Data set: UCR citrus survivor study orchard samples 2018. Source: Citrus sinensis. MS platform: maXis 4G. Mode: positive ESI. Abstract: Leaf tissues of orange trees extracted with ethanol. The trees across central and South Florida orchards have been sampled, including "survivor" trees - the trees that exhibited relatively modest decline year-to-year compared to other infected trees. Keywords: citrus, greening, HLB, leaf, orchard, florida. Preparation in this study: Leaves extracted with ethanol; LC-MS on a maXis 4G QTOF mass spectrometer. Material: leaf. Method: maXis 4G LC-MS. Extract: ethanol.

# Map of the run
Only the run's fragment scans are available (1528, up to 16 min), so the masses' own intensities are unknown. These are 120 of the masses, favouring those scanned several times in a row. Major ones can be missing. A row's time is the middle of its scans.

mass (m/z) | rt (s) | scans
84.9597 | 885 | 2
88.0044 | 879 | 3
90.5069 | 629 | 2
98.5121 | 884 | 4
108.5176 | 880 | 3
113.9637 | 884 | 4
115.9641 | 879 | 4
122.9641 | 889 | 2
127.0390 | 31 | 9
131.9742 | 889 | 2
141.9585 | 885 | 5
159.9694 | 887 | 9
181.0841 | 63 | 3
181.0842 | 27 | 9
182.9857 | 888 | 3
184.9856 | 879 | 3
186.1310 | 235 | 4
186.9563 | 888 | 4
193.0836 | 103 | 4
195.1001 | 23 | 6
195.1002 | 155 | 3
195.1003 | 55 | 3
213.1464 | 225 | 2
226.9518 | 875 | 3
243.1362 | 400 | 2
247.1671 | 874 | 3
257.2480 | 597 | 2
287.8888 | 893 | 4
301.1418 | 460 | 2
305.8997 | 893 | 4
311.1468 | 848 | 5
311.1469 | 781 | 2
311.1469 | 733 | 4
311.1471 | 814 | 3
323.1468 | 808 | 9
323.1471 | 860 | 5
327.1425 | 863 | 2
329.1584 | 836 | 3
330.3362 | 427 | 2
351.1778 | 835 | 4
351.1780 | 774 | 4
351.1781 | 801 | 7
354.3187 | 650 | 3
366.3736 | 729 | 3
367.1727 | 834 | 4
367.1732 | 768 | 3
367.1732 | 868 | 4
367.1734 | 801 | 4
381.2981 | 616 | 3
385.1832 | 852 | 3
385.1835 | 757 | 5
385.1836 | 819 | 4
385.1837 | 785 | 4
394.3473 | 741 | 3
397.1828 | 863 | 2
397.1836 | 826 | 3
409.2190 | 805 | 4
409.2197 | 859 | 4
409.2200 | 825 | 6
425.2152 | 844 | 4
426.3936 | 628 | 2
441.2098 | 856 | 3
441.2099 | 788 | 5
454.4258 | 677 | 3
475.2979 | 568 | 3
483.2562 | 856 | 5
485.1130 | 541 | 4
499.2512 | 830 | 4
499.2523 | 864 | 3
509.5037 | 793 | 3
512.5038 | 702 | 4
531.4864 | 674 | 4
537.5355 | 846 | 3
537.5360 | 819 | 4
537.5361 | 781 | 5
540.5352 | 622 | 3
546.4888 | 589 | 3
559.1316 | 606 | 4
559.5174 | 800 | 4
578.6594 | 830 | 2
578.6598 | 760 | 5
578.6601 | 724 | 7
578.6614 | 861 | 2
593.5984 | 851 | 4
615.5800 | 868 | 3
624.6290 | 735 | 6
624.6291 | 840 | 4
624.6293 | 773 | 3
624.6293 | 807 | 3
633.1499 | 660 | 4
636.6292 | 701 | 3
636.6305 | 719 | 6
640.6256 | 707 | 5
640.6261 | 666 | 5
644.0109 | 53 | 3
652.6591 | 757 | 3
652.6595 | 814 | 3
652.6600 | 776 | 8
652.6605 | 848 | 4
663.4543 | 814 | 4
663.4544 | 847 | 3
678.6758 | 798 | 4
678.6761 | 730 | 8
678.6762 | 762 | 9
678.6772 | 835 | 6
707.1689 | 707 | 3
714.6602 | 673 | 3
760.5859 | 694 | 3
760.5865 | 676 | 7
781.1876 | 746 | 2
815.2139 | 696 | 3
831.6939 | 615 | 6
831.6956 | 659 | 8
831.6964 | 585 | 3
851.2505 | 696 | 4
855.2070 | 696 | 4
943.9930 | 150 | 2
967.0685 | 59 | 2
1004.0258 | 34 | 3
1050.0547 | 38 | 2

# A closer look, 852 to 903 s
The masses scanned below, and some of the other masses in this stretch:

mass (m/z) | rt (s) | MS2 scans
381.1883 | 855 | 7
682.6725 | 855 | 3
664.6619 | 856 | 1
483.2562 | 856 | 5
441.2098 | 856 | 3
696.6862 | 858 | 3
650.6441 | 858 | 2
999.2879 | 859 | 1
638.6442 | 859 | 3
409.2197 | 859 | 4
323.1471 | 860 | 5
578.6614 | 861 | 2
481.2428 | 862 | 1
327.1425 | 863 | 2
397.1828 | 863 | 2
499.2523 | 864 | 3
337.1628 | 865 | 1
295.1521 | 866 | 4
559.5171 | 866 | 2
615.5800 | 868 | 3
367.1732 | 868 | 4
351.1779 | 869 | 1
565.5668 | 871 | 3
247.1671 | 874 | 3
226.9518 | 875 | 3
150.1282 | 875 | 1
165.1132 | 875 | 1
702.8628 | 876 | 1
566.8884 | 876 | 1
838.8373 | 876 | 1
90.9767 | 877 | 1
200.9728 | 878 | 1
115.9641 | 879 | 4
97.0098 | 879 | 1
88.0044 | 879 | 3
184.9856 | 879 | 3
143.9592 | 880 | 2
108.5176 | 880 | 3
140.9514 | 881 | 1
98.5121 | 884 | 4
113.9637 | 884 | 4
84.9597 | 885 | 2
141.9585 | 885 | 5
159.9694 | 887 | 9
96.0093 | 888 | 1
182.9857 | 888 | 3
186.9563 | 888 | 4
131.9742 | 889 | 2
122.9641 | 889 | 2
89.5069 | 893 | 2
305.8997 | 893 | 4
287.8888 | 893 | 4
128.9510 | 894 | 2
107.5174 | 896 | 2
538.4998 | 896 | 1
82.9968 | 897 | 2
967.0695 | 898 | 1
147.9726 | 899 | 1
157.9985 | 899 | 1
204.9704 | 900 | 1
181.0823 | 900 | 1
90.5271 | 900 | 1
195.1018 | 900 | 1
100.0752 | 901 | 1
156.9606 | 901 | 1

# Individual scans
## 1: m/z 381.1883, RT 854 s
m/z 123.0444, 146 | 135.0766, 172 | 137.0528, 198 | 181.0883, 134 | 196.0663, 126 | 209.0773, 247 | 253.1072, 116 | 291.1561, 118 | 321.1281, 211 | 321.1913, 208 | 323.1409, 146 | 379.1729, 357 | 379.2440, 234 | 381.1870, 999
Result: Tentative composition C18H30NaO7+. This spectrum alone may not be enough to confirm it.

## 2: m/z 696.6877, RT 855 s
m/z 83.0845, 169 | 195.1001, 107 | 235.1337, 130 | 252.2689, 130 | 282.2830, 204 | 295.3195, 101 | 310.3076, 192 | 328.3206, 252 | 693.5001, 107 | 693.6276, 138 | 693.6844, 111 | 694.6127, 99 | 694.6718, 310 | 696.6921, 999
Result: No confident match or formula.

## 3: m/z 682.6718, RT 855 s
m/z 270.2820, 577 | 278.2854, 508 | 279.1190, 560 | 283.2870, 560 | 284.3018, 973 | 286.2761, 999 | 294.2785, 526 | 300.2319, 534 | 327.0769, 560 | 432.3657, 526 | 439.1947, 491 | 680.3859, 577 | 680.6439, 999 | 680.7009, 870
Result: Tentative composition C43H88NO4+.

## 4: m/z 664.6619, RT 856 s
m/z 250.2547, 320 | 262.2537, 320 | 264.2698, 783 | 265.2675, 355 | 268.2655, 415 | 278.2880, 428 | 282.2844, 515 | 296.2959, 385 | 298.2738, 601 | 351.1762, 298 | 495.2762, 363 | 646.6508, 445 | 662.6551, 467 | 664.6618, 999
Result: Likely the lipid Cer 43:1;O2 (C43H85NO3, [M+H]+).

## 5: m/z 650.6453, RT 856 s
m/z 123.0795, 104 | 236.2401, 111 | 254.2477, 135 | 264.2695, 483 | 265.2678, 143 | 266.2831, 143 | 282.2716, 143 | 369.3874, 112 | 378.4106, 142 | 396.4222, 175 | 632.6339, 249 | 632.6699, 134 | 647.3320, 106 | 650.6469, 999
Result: Likely formula C42H83NO3 ([M+H]+, ion C42H84NO3+).

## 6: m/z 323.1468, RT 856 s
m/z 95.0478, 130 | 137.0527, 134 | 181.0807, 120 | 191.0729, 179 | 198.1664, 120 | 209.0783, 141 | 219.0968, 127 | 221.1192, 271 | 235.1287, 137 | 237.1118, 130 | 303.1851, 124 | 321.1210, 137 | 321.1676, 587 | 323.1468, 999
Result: Tentative composition C15H24NaO6+. This scan alone may not settle the call.

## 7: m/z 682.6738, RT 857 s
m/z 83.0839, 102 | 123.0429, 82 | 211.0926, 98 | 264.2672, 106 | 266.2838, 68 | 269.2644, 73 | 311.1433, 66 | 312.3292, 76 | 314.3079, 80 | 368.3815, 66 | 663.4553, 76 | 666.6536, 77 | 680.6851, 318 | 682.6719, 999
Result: Tentative composition C43H88NO4+. This scan alone may not settle the call.

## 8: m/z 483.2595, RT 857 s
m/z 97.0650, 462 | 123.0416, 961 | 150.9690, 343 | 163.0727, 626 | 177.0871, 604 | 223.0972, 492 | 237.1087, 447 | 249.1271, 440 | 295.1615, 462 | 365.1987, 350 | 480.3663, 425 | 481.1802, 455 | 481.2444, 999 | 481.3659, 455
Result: By mass alone: 97.0650 C6H9O+.

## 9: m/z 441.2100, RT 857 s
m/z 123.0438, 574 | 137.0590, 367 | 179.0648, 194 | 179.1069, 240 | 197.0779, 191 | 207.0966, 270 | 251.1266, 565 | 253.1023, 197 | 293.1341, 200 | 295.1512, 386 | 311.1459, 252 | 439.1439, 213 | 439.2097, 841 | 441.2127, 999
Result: Mass differences fit C6H10O4 to 295.1512.

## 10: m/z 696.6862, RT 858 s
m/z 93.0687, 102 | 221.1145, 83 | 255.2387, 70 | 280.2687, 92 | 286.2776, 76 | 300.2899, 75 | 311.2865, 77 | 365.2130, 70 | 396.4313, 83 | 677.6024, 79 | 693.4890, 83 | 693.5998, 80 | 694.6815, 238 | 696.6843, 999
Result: Tentative composition C44H90NO4+. This scan alone may not settle the call.

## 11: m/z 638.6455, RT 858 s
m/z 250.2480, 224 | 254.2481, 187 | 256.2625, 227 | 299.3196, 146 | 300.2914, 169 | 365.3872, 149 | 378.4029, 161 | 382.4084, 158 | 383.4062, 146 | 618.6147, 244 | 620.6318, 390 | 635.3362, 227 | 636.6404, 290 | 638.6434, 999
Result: Tentative composition C41H84NO3+.

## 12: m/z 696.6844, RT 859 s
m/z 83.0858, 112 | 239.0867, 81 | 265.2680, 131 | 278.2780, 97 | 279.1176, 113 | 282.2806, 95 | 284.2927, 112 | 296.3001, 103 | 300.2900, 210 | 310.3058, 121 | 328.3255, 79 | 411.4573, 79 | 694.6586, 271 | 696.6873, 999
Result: Tentative composition C44H90NO4+. This scan alone may not settle the call.

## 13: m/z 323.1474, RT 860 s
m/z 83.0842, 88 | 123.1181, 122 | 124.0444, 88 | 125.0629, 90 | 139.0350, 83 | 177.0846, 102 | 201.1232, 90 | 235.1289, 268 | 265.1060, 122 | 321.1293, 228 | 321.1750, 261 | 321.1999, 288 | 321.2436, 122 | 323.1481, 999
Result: Tentative composition C15H24NaO6+. This scan alone may not settle the call.

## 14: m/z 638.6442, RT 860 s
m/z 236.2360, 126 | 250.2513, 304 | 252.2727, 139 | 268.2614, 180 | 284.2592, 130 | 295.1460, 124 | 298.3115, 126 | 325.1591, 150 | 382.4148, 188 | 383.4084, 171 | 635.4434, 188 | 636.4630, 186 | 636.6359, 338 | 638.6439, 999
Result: Tentative composition C41H84NO3+. This scan alone may not settle the call.

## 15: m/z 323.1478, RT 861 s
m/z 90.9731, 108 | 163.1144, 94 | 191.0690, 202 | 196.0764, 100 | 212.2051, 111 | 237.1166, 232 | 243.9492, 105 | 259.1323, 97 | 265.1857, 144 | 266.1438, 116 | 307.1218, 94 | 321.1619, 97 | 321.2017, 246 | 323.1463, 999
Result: Tentative composition C15H24NaO6+. This scan alone may not settle the call.

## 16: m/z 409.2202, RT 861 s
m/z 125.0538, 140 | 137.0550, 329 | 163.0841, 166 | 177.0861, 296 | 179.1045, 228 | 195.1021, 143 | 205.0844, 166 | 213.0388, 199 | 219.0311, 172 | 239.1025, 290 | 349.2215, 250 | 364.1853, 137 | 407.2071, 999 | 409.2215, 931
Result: Unknown.

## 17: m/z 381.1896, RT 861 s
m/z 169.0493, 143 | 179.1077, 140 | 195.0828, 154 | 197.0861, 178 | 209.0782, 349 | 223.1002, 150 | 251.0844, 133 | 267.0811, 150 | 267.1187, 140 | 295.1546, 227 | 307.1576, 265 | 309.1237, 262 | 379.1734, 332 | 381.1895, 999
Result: Tentative composition C20H29O7+. This scan alone may not settle the call. Much of the strong signal is not assigned to this ion.

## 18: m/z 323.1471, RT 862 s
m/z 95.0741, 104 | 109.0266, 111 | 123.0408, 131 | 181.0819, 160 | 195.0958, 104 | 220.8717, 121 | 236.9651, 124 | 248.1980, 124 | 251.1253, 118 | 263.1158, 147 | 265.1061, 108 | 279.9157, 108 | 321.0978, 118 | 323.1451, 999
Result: Tentative composition C15H24NaO6+. This scan alone may not settle the call.

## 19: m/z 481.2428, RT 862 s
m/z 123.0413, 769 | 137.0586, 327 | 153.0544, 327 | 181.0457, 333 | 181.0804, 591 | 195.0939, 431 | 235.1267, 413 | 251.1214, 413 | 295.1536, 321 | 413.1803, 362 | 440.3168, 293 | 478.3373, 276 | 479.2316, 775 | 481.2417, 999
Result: Mass differences fit C5H8 to 413.1803.

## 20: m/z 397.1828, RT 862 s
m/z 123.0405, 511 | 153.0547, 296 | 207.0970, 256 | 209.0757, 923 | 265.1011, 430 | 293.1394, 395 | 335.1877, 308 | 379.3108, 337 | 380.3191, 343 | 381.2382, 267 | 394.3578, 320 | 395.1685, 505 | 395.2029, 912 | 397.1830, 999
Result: Tentative composition C18H30NaO8+. This scan alone may not settle the call.

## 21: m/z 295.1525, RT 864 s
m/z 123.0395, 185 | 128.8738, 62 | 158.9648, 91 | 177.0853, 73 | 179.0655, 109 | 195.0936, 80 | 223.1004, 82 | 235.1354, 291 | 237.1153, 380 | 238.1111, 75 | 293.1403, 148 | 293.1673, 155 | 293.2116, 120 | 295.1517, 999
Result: Likely inorganic or metal-containing ion. This scan alone may not settle the call.

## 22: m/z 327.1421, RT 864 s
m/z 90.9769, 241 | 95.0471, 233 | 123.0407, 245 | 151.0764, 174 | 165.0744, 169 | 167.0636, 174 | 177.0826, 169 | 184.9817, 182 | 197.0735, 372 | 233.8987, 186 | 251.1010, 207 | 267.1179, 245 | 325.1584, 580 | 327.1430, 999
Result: Tentative composition C14H24NaO7+. This spectrum alone may not be enough to confirm it. Much of the strong signal is not assigned to this ion.

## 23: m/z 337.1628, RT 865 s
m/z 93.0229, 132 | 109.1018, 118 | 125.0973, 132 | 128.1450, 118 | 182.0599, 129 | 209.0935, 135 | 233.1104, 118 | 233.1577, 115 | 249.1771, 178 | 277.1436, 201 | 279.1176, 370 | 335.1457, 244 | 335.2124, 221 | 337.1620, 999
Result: By mass alone: 109.1018 C8H13+.

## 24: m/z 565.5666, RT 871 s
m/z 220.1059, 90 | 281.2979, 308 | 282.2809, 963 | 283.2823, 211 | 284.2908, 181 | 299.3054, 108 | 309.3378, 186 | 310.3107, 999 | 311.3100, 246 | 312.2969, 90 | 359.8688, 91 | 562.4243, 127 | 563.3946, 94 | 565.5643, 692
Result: Tentative composition C36H73N2O2+.

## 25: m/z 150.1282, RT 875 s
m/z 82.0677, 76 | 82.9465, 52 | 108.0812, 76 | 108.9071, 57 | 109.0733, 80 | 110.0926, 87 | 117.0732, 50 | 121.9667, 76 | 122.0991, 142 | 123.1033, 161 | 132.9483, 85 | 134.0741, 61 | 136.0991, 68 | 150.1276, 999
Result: Tentative composition C10H16N+.

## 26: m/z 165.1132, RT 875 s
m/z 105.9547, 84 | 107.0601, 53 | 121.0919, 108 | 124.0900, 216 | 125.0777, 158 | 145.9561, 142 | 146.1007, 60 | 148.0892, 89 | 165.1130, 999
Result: Tentative composition C8H13N4+. Another ion of the same compound would help confirm this.

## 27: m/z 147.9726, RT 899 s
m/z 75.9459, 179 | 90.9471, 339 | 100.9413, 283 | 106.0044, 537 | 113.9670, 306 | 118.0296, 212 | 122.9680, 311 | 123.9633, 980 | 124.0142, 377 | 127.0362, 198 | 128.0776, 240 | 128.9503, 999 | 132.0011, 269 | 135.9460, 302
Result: Likely inorganic or metal-containing ion.

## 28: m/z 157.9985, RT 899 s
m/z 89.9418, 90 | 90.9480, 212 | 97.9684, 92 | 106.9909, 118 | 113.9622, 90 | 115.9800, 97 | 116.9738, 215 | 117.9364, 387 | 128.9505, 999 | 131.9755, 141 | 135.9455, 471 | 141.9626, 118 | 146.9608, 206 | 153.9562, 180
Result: Likely inorganic or metal-containing ion.

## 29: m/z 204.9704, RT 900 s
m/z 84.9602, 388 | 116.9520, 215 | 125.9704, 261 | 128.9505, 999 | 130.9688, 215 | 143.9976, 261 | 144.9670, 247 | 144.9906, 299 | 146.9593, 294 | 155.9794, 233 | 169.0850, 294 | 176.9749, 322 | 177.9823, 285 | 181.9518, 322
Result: Likely inorganic or metal-containing ion.

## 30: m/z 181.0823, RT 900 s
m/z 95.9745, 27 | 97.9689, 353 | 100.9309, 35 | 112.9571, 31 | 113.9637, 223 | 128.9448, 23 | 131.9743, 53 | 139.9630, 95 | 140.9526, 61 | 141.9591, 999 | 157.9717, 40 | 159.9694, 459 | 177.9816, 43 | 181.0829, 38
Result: Likely inorganic or metal-containing ion.

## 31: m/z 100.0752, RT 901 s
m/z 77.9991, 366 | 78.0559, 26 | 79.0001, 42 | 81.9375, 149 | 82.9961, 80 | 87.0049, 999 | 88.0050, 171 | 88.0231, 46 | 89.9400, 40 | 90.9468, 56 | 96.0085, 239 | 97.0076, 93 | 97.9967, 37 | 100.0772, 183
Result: Tentative composition C5H10NO+. This spectrum alone may not be enough to confirm it. Much of the strong signal is not assigned to this ion.

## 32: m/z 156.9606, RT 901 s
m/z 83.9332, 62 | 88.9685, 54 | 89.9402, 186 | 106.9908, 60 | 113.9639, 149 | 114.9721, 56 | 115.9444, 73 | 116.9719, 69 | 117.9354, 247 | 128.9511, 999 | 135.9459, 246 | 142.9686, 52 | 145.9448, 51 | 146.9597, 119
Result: Likely inorganic or metal-containing ion.

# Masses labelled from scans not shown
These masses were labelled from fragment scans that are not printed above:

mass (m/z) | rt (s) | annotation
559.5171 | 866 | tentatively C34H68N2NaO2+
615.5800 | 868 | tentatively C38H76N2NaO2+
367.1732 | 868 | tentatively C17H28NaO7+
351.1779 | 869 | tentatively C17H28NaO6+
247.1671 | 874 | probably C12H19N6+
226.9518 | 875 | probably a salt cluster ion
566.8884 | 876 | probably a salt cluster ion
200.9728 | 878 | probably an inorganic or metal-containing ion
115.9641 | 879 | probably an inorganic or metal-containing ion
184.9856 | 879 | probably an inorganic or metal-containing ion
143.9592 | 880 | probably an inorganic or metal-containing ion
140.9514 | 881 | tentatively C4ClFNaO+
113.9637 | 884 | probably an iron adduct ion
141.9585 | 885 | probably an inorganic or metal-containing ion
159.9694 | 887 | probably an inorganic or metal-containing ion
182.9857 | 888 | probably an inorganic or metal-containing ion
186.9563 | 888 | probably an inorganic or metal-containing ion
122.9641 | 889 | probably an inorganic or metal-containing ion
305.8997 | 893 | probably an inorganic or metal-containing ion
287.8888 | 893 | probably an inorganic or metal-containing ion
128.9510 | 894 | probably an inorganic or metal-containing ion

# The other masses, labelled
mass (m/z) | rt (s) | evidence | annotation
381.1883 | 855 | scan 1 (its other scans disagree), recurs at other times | tentatively C18H30NaO7+ (perhaps background, or a peak's tail)
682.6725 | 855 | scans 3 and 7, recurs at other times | tentatively C43H88NO4+ (perhaps background, or a peak's tail)
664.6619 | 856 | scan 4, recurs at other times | likely Cer 43:1;O2, C43H85NO3 [M+H]+ (perhaps background, or a peak's tail)
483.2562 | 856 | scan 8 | not assigned
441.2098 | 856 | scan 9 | not assigned
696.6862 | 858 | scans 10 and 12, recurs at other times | tentatively C44H90NO4+ (perhaps background, or a peak's tail)
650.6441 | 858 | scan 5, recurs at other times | probably C42H83NO3 [M+H]+ (perhaps background, or a peak's tail)
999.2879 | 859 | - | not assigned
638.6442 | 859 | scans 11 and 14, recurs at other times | tentatively C41H84NO3+ (perhaps background, or a peak's tail)
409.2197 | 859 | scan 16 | not assigned
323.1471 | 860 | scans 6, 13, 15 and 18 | tentatively C15H24NaO6+
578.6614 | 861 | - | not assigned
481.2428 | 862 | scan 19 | not assigned
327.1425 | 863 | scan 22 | tentatively C14H24NaO7+ (the spectrum may be mixed)
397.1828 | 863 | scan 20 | tentatively C18H30NaO8+
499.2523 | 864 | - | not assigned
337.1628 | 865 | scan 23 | not assigned
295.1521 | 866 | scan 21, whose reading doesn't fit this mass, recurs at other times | not assigned (perhaps background, or a peak's tail)
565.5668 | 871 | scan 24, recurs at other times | tentatively C36H73N2O2+ (perhaps background, or a peak's tail)
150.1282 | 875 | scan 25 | tentatively C10H16N+
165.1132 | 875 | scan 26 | tentatively C8H13N4+
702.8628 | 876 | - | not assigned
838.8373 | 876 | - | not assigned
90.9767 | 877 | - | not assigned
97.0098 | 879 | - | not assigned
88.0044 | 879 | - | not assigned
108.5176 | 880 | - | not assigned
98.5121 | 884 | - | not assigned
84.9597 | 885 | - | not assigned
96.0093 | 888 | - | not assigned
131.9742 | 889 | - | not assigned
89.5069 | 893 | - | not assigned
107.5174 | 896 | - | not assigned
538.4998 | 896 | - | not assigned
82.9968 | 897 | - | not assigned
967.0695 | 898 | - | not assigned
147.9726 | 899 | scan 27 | probably an inorganic or metal-containing ion
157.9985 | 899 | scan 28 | probably an inorganic or metal-containing ion
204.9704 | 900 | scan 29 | probably an inorganic or metal-containing ion
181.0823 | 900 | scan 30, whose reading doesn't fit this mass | not assigned
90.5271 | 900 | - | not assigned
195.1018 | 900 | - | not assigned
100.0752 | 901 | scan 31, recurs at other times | tentatively C5H10NO+ (the spectrum may be mixed) (perhaps background, or a peak's tail)
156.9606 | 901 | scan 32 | probably an inorganic or metal-containing ion